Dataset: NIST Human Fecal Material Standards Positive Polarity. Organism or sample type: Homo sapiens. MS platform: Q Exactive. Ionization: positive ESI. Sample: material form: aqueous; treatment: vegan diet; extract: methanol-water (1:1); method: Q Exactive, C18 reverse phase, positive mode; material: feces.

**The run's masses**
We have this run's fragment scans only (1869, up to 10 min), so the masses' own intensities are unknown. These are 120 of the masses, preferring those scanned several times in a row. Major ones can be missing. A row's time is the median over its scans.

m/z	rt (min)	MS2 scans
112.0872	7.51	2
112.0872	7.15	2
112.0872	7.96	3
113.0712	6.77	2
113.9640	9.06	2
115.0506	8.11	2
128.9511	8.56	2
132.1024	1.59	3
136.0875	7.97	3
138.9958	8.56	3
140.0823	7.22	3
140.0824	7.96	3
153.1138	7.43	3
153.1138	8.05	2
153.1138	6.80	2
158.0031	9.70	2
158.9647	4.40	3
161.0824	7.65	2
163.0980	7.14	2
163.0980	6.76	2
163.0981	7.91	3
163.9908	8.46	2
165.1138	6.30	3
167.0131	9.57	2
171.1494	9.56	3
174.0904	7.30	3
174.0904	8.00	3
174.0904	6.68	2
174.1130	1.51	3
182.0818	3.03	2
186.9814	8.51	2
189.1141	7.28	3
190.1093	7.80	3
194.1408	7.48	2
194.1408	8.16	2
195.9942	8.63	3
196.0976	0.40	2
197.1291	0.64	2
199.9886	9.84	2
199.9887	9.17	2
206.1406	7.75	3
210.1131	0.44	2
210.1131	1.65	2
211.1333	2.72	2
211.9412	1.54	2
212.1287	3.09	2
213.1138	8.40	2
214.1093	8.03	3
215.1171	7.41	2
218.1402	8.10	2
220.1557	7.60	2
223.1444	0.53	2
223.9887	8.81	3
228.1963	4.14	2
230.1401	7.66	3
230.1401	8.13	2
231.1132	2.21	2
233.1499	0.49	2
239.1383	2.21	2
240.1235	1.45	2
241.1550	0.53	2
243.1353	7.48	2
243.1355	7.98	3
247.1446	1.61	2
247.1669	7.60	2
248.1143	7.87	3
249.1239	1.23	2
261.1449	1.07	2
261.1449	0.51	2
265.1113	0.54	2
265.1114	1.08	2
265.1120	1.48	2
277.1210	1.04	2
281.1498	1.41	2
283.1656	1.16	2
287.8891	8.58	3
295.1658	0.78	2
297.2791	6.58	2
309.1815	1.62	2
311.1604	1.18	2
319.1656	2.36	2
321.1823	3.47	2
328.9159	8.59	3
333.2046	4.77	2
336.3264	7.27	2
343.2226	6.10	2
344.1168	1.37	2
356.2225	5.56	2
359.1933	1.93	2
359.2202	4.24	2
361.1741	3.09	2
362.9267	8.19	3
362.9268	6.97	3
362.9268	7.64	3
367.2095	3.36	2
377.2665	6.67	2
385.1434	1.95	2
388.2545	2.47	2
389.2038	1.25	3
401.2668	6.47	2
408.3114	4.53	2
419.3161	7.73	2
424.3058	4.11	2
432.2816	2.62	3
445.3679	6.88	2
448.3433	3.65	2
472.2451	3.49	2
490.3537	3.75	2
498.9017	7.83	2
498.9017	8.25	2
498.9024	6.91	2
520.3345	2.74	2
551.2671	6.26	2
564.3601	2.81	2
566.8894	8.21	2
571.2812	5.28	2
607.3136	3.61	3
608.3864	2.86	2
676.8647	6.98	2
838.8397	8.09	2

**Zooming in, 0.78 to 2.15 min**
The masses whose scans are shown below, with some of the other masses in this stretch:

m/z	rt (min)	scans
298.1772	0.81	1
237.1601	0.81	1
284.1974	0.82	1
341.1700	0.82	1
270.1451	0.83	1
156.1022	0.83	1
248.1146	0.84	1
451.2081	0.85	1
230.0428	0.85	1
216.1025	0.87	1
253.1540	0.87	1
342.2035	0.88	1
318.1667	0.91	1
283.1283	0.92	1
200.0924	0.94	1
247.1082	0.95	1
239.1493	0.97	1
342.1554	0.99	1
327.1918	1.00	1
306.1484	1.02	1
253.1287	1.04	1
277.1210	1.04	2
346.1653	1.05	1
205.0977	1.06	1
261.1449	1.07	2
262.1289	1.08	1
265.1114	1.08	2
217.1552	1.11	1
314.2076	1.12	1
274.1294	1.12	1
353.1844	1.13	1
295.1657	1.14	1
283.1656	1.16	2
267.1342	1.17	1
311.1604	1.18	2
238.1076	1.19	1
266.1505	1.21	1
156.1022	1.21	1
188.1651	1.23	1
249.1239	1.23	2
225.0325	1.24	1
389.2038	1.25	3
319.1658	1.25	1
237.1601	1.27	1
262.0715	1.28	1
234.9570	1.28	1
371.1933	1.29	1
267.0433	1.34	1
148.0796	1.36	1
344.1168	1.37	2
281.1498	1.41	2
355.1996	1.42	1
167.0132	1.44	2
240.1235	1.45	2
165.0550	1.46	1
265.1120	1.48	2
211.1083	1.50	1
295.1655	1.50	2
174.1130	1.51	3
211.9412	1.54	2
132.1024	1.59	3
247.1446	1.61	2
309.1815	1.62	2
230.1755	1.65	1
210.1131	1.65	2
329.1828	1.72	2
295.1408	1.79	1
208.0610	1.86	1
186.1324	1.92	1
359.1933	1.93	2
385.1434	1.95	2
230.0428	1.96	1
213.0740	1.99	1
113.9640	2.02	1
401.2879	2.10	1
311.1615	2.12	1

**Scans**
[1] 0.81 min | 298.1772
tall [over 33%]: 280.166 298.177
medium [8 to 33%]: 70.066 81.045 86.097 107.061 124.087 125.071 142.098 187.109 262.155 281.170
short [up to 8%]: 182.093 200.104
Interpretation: C14H24N3O4+; most likely C14H23N3O4 as [M+H]+. No structure assigned. Likely class: Fatty Acyls.
Peak formulas, by exact mass: 70.066 C4H8N+; 81.045 C4H5N2+; 86.097 C5H12N+; 107.061 C6H7N2+ (C8H17NO4 lost); 124.087 C6H10N3+ (C8H14O4 lost); 125.071 C6H9N2O+ (C8H15NO3 lost); 142.098 C6H12N3O+ (C8H12O3 lost); 182.093 C8H12N3O2+ (C6H12O2 lost); 187.109 C8H15N2O3+ (C6H9NO lost); 200.104 C8H14N3O3+ (C6H10O lost); 262.155 C14H20N3O2+ (2 H2O lost); 280.166 C14H22N3O3+ (H2O lost); 298.177 precursor
Structure candidates for C14H23N3O4 [M+H]+, most likely first: 20% O=C(O)CCCCCCC(=O)NC(CO)Cc1cnc[nH]1 (in silico); 80% other

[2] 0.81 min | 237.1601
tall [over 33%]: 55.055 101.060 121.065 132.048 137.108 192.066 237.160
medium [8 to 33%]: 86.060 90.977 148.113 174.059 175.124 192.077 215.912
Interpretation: Ion formula probably C13H21N2O2+.
Peak formulas, by exact mass: 55.055 C4H7+ (C9H14N2O2 lost); 86.060 C4H8NO+ (C9H13NO lost); 101.060 C5H9O2+ (C8H12N2 lost); 121.065 C8H9O+ (C5H12N2O lost); 137.108 C8H13N2+ (C5H8O2 lost); 148.113 C10H14N+ (C3H7NO2 lost); 175.124 C11H15N2+ (C2H6O2 lost); 237.160 precursor

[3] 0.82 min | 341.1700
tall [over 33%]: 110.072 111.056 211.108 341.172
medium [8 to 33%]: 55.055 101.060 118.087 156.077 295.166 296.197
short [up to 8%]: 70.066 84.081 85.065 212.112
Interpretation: Losses from the precursor: CH2O2 to 295.166. Low-mass fragments fit 156.077 C6H10N3O2+, 118.087 C5H12NO2+, 111.056 C5H7N2O+, 110.072 C5H8N3+, 101.060 C5H9O2+, 85.065 C5H9O+, 84.081 C5H10N+, 70.066 C4H8N+, 55.055 C4H7+.

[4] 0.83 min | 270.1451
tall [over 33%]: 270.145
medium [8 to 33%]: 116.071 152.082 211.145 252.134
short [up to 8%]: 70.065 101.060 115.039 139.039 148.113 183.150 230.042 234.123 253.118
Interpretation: Ion formula probably C12H20N3O4+.
Peak formulas, by exact mass: 70.065 C4H8N+; 101.060 C5H9O2+ (C7H11N3O2 lost); 115.039 C5H7O3+ (C7H13N3O lost); 116.071 C5H10NO2+ (C7H10N2O2 lost); 139.039 C7H7O3+ (C5H13N3O lost); 148.113 C10H14N+ (C2H6N2O4 lost); 152.082 C7H10N3O+ (C5H10O3 lost); 183.150 C10H19N2O+ (C2HNO3 lost); 211.145 C11H19N2O2+ (CHNO2 lost); 234.123 C12H16N3O2+ (2 H2O lost); 252.134 C12H18N3O3+ (H2O lost); 253.118 C12H17N2O4+ (NH3 lost); 270.145 precursor

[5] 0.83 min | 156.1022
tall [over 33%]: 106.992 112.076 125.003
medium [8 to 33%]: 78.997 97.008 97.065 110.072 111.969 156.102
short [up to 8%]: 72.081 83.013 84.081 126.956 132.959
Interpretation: Ion formula C8H14NO2+; adduct and structure open.

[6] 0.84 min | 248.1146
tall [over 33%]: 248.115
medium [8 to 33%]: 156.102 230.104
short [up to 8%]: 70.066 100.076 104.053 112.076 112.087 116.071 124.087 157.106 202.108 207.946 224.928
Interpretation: Ion formula probably C11H14N5O2+.
Peak formulas, by exact mass: 70.066 C4H8N+ (C7H6N4O2 lost); 100.076 C5H10NO+ (C6H4N4O lost); 112.076 C6H10NO+ (C5H4N4O lost); 112.087 C5H10N3+ (C6H4N2O2 lost); 116.071 C5H10NO2+ (C6H4N4 lost); 124.087 C6H10N3+ (C5H4N2O2 lost); 202.108 C10H12N5+ (CH2O2 lost); 230.104 C11H12N5O+ (H2O lost); 248.115 precursor

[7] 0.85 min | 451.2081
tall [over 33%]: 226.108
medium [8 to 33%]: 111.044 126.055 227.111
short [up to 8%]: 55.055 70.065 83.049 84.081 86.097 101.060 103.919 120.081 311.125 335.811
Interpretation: The ion at 226.108 would be the monomer if this is a proton-bound dimer. Ranked ion formulas (unconfirmed): C22H31N2O8+, score 0.47. Low-mass fragments fit 126.055 C6H8NO2+, 111.044 C6H7O2+, 101.060 C5H9O2+.

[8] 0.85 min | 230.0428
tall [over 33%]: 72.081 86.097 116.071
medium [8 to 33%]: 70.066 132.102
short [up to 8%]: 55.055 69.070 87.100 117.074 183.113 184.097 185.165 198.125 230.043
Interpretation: Ion formula probably C10H9NNaO4+. This ion alone may not settle the call. Some main peaks are unassigned, so the spectrum may be mixed.

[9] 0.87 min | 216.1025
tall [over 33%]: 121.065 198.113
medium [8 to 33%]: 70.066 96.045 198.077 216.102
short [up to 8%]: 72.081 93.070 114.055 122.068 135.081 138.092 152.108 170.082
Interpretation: Ion formula probably C13H14NO2+.
Peak formulas, by exact mass: 70.066 C4H8N+ (C9H6O2 lost); 93.070 C7H9+ (C6H5NO2 lost); 96.045 C5H6NO+ (C8H8O lost); 114.055 C5H8NO2+ (C8H6 lost); 121.065 C8H9O+ (C5H5NO lost); 135.081 C9H11O+ (C4H3NO lost); 216.102 precursor

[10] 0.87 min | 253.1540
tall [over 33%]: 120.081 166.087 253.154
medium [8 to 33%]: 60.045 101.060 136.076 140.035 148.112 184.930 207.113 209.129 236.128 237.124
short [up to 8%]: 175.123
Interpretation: Losses from the precursor: NH3 to 236.128, C2H6O to 207.113. Low-mass fragments fit 166.087 C9H12NO2+, 148.112 C10H14N+, 140.035 C6H6NO3+, 136.076 C8H10NO+, 120.081 C8H10N+, 101.060 C5H9O2+, 60.045 C2H6NO+.

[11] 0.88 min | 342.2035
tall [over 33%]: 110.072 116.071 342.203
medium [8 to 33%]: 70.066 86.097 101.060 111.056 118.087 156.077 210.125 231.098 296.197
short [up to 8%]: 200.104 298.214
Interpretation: C16H28N3O5+; most likely C16H27N3O5 as [M+H]+. No structure assigned.
Peak formulas, by exact mass: 70.066 C4H8N+; 86.097 C5H12N+; 101.060 C5H9O2+; 110.072 C5H8N3+; 111.056 C5H7N2O+; 116.071 C5H10NO2+; 118.087 C5H12NO2+; 156.077 C6H10N3O2+ (C10H18O3 lost); 200.104 C8H14N3O3+ (C8H14O2 lost); 210.125 C10H16N3O2+ (C6H12O3 lost); 231.098 C9H15N2O5+ (C7H13N lost); 296.197 C15H26N3O3+ (CH2O2 lost); 298.214 C15H28N3O3+ (CO2 lost); 342.203 precursor

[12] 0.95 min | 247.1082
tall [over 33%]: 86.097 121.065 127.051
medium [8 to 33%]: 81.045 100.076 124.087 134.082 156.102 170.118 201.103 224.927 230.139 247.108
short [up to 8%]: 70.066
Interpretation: C13H15N2O3+; most likely C13H14N2O3 as [M+H]+. No structure assigned.
Peak formulas, by exact mass: 70.066 C4H8N+ (C9H7NO3 lost); 81.045 C4H5N2+ (C9H10O3 lost); 100.076 C5H10NO+ (C8H5NO2 lost); 121.065 C8H9O+ (C5H6N2O2 lost); 127.051 C5H7N2O2+ (C8H8O lost); 201.103 C12H13N2O+ (CH2O2 lost); 247.108 precursor

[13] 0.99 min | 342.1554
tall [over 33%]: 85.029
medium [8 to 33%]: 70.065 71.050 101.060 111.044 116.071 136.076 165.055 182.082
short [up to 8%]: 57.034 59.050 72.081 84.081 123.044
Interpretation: C16H24NO7+; most likely C16H23NO7 as [M+H]+. No structure assigned.
Peak formulas, by exact mass: 57.034 C3H5O+; 59.050 C3H7O+; 70.065 C4H8N+; 71.050 C4H7O+; 72.081 C4H10N+; 84.081 C5H10N+; 85.029 C4H5O2+; 101.060 C5H9O2+; 111.044 C6H7O2+; 116.071 C5H10NO2+; 123.044 C7H7O2+; 136.076 C8H10NO+; 165.055 C9H9O3+ (C7H15NO4 lost); 182.082 C9H12NO3+ (C7H12O4 lost)

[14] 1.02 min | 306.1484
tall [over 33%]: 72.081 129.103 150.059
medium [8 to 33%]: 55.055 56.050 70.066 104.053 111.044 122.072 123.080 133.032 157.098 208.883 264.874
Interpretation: C12H24N3O4S+; most likely C12H23N3O4S as [M+H]+. No structure assigned.
Peak formulas, by exact mass: 55.055 C4H7+; 56.050 C3H6N+; 70.066 C4H8N+; 72.081 C4H10N+; 104.053 C4H10NS+; 111.044 C6H7O2+ (C6H17N3O2S lost); 122.072 C6H8N3+; 123.080 C6H9N3+•; 129.103 C6H13N2O+ (C6H11NO3S lost); 133.032 C5H9O2S+ (C7H15N3O2 lost); 150.059 C5H12NO2S+ (C7H12N2O2 lost); 157.098 C7H13N2O2+ (C5H11NO2S lost)
Structure candidates for C12H23N3O4S [M+H]+, most likely first: 33% Gly-Val-Met, CSCCC(NC(=O)C(NC(=O)CN)C(C)C)C(=O)O; 67% other

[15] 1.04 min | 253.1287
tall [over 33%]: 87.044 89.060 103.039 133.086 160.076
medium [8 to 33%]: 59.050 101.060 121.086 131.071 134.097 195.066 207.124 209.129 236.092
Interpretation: C10H21O7+; most likely C10H20O7 as [M+H]+. No structure assigned.
Peak formulas, by exact mass: 59.050 C3H7O+ (C7H14O6 lost); 87.044 C4H7O2+ (C6H14O5 lost); 89.060 C4H9O2+ (C6H12O5 lost); 101.060 C5H9O2+ (C5H12O5 lost); 103.039 C4H7O3+ (C6H14O4 lost); 121.086 C5H13O3+ (C5H8O4 lost); 131.071 C6H11O3+ (C4H10O4 lost); 133.086 C6H13O3+ (C4H8O4 lost); 207.124 C9H19O5+ (CH2O2 lost)

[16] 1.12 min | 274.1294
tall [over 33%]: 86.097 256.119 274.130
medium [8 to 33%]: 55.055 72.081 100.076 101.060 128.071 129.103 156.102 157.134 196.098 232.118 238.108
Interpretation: Ion formula C12H20NO6+; adduct and structure open.
Peak formulas, by exact mass: 55.055 C4H7+; 72.081 C4H10N+; 86.097 C5H12N+ (C7H8O6 lost); 100.076 C5H10NO+ (C7H10O5 lost); 101.060 C5H9O2+ (C7H11NO4 lost); 128.071 C6H10NO2+ (C6H10O4 lost); 156.102 C8H14NO2+ (C4H6O4 lost); 196.098 C10H14NO3+ (C2H6O3 lost); 232.118 C10H18NO5+ (C2H2O lost); 238.108 C12H16NO4+ (2 H2O lost); 256.119 C12H18NO5+ (H2O lost); 274.130 precursor

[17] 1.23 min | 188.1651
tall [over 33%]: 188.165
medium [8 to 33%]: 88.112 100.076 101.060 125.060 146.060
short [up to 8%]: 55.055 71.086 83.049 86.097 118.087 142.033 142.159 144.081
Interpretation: C10H22NO2+; most likely C10H21NO2 as [M+H]+. No structure assigned.
Peak formulas, by exact mass: 55.055 C4H7+ (C6H15NO2 lost); 71.086 C5H11+ (C5H11NO2 lost); 83.049 C5H7O+; 86.097 C5H12N+ (C5H10O2 lost); 88.112 C5H14N+ (C5H8O2 lost); 100.076 C5H10NO+ (C5H12O lost); 101.060 C5H9O2+ (C5H13N lost); 118.087 C5H12NO2+ (C5H10 lost); 142.159 C9H20N+ (CH2O2 lost); 188.165 precursor

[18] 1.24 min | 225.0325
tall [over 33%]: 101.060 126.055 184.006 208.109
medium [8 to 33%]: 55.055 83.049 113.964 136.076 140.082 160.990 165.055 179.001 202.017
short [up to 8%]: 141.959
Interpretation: Low-mass fragments fit 126.055 C6H8NO2+, 83.049 C5H7O+, 55.055 C4H7+.

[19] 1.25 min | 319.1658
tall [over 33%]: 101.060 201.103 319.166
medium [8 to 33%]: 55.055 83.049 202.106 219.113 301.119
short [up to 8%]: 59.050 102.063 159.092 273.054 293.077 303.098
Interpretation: Ranked ion formulas (unconfirmed): C17H23N2O4+, score 0.68. Assuming C17H23N2O4+: assigned ions: 219.113 C12H15N2O2+, 201.103 C12H13N2O+, 159.092 C10H11N2+, 101.060 C5H9O2+, 83.049 C5H7O+, 59.050 C3H7O+, 55.055 C4H7+.

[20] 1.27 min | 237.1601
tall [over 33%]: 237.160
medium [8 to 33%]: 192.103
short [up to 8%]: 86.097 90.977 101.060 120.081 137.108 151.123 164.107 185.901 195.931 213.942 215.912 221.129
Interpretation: Ion formula probably C13H21N2O2+. This scan alone may not settle the call.
Peak formulas, by exact mass: 86.097 C5H12N+ (C8H9NO2 lost); 101.060 C5H9O2+ (C8H12N2 lost); 120.081 C8H10N+ (C5H11NO2 lost); 137.108 C8H13N2+ (C5H8O2 lost); 151.123 C9H15N2+ (C4H6O2 lost); 164.107 C10H14NO+ (C3H7NO lost); 192.103 C11H14NO2+ (C2H7N lost); 221.129 C12H17N2O2+ (CH4 lost); 237.160 precursor

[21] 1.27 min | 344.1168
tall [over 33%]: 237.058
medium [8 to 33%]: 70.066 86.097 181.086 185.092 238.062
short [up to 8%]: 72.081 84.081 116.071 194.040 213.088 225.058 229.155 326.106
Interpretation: Low-mass fragments fit 86.097 C5H12N+, 70.066 C4H8N+.

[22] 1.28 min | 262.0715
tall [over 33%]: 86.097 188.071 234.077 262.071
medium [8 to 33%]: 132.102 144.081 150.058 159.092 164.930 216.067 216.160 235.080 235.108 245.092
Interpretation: Ion formula probably C13H12NO5+.

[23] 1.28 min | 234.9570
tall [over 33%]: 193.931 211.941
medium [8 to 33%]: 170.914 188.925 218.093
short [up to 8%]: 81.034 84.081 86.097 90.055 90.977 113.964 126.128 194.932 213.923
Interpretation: Likely inorganic or metal-containing ion.

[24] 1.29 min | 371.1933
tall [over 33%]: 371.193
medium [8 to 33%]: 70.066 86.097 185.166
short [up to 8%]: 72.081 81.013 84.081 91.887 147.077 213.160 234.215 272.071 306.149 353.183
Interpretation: Ion formula probably C16H27N4O6+. This ion alone may not settle the call.
Peak formulas, by exact mass: 70.066 C4H8N+; 72.081 C4H10N+; 84.081 C5H10N+; 86.097 C5H12N+; 147.077 C5H11N2O3+; 185.166 C10H21N2O+ (C6H6N2O5 lost); 213.160 C11H21N2O2+ (C5H6N2O4 lost); 353.183 C16H25N4O5+ (H2O lost); 371.193 precursor

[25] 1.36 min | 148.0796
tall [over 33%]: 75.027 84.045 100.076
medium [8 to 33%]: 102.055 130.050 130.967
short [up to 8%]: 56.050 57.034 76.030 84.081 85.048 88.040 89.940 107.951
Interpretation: C6H14NOS+; most likely C6H13NOS as [M+H]+. No structure assigned. Likely class: Carboximidic acids and derivatives.
Peak formulas, by exact mass: 75.027 C3H7S+ (C3H7NO lost); 84.045 C4H6NO+; 84.081 C5H10N+ (CH4OS lost); 100.076 C5H10NO+ (CH4S lost)
Structure candidates for C6H13NOS [M+H]+, most likely first: 22% N-(2-methylsulfanylethyl)propanamide, CCC(=O)NCCSC (in silico); 78% other

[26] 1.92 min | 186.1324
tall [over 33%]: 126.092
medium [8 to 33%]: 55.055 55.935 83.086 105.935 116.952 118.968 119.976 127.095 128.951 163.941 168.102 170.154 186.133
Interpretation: Ion formula probably C9H17N2O2+. The selected precursor is its M+1 isotope peak.

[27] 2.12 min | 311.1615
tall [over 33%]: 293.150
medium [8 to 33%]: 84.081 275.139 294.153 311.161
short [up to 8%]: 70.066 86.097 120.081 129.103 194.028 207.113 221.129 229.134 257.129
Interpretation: Ion formula probably C15H23N2O5+.
Peak formulas, by exact mass: 70.066 C4H8N+; 84.081 C5H10N+; 120.081 C8H10N+ (C7H13NO5 lost); 207.113 C11H15N2O2+ (C4H8O3 lost); 221.129 C12H17N2O2+ (C3H6O3 lost); 229.134 C14H17N2O+; 257.129 C15H17N2O2+ (3 H2O lost); 275.139 C15H19N2O3+ (2 H2O lost); 293.150 C15H21N2O4+ (H2O lost); 311.161 precursor

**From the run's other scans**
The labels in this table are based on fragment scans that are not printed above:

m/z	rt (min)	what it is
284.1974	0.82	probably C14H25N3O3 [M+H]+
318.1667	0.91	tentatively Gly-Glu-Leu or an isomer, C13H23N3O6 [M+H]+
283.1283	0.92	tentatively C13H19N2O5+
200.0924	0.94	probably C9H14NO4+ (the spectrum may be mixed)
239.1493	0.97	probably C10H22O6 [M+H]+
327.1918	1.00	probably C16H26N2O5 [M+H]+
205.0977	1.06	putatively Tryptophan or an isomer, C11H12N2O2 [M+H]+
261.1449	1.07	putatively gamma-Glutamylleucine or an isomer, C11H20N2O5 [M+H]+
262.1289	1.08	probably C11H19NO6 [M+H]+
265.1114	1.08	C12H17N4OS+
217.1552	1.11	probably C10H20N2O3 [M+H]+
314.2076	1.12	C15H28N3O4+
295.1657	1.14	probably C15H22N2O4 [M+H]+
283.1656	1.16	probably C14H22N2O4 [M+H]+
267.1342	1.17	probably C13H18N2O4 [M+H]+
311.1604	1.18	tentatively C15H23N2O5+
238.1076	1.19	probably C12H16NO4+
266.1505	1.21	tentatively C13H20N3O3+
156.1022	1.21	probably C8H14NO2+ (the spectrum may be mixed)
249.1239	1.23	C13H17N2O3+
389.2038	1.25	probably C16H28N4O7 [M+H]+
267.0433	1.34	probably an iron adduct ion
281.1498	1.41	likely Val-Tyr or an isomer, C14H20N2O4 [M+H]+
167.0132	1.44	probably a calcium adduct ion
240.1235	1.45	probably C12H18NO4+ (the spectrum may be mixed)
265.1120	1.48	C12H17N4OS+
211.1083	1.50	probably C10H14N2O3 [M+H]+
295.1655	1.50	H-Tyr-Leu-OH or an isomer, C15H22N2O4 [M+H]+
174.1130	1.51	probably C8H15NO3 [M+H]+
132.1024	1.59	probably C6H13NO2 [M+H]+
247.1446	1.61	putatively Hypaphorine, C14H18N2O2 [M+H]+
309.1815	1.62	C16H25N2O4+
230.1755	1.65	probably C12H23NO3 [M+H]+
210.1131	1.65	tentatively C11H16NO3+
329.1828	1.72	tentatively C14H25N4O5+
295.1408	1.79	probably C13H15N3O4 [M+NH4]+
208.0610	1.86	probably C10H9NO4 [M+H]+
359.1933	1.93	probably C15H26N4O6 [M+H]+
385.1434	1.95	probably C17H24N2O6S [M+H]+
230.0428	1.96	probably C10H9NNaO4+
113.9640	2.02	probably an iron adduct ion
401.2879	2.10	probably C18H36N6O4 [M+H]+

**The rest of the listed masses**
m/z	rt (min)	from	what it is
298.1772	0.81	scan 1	probably C14H23N3O4 [M+H]+
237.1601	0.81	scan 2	tentatively C13H21N2O2+
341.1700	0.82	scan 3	unknown
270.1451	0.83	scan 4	tentatively C12H20N3O4+
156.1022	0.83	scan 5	probably C8H14NO2+
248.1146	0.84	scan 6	tentatively C11H14N5O2+
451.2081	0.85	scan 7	unknown
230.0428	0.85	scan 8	tentatively C10H9NNaO4+ (the spectrum may be mixed)
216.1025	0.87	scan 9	tentatively C13H14NO2+
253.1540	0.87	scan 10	unknown
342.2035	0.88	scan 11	probably C16H27N3O5 [M+H]+
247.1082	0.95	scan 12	probably C13H14N2O3 [M+H]+
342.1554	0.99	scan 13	probably C16H23NO7 [M+H]+
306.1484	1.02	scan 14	probably C12H23N3O4S [M+H]+
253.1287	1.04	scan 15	probably C10H20O7 [M+H]+
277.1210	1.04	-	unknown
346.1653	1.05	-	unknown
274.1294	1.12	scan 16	C12H20NO6+
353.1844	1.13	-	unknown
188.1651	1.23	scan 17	probably C10H21NO2 [M+H]+
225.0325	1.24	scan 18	unknown
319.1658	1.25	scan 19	unknown
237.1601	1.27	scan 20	tentatively C13H21N2O2+
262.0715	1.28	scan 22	tentatively C13H12NO5+
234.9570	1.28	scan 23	probably an inorganic or metal-containing ion
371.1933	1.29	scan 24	tentatively C16H27N4O6+
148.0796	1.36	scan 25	probably C6H13NOS [M+H]+
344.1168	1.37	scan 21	unknown
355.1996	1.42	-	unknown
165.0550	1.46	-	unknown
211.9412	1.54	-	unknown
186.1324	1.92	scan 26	perhaps an isotope peak of C9H17N2O2+
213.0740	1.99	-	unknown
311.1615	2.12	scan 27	tentatively C15H23N2O5+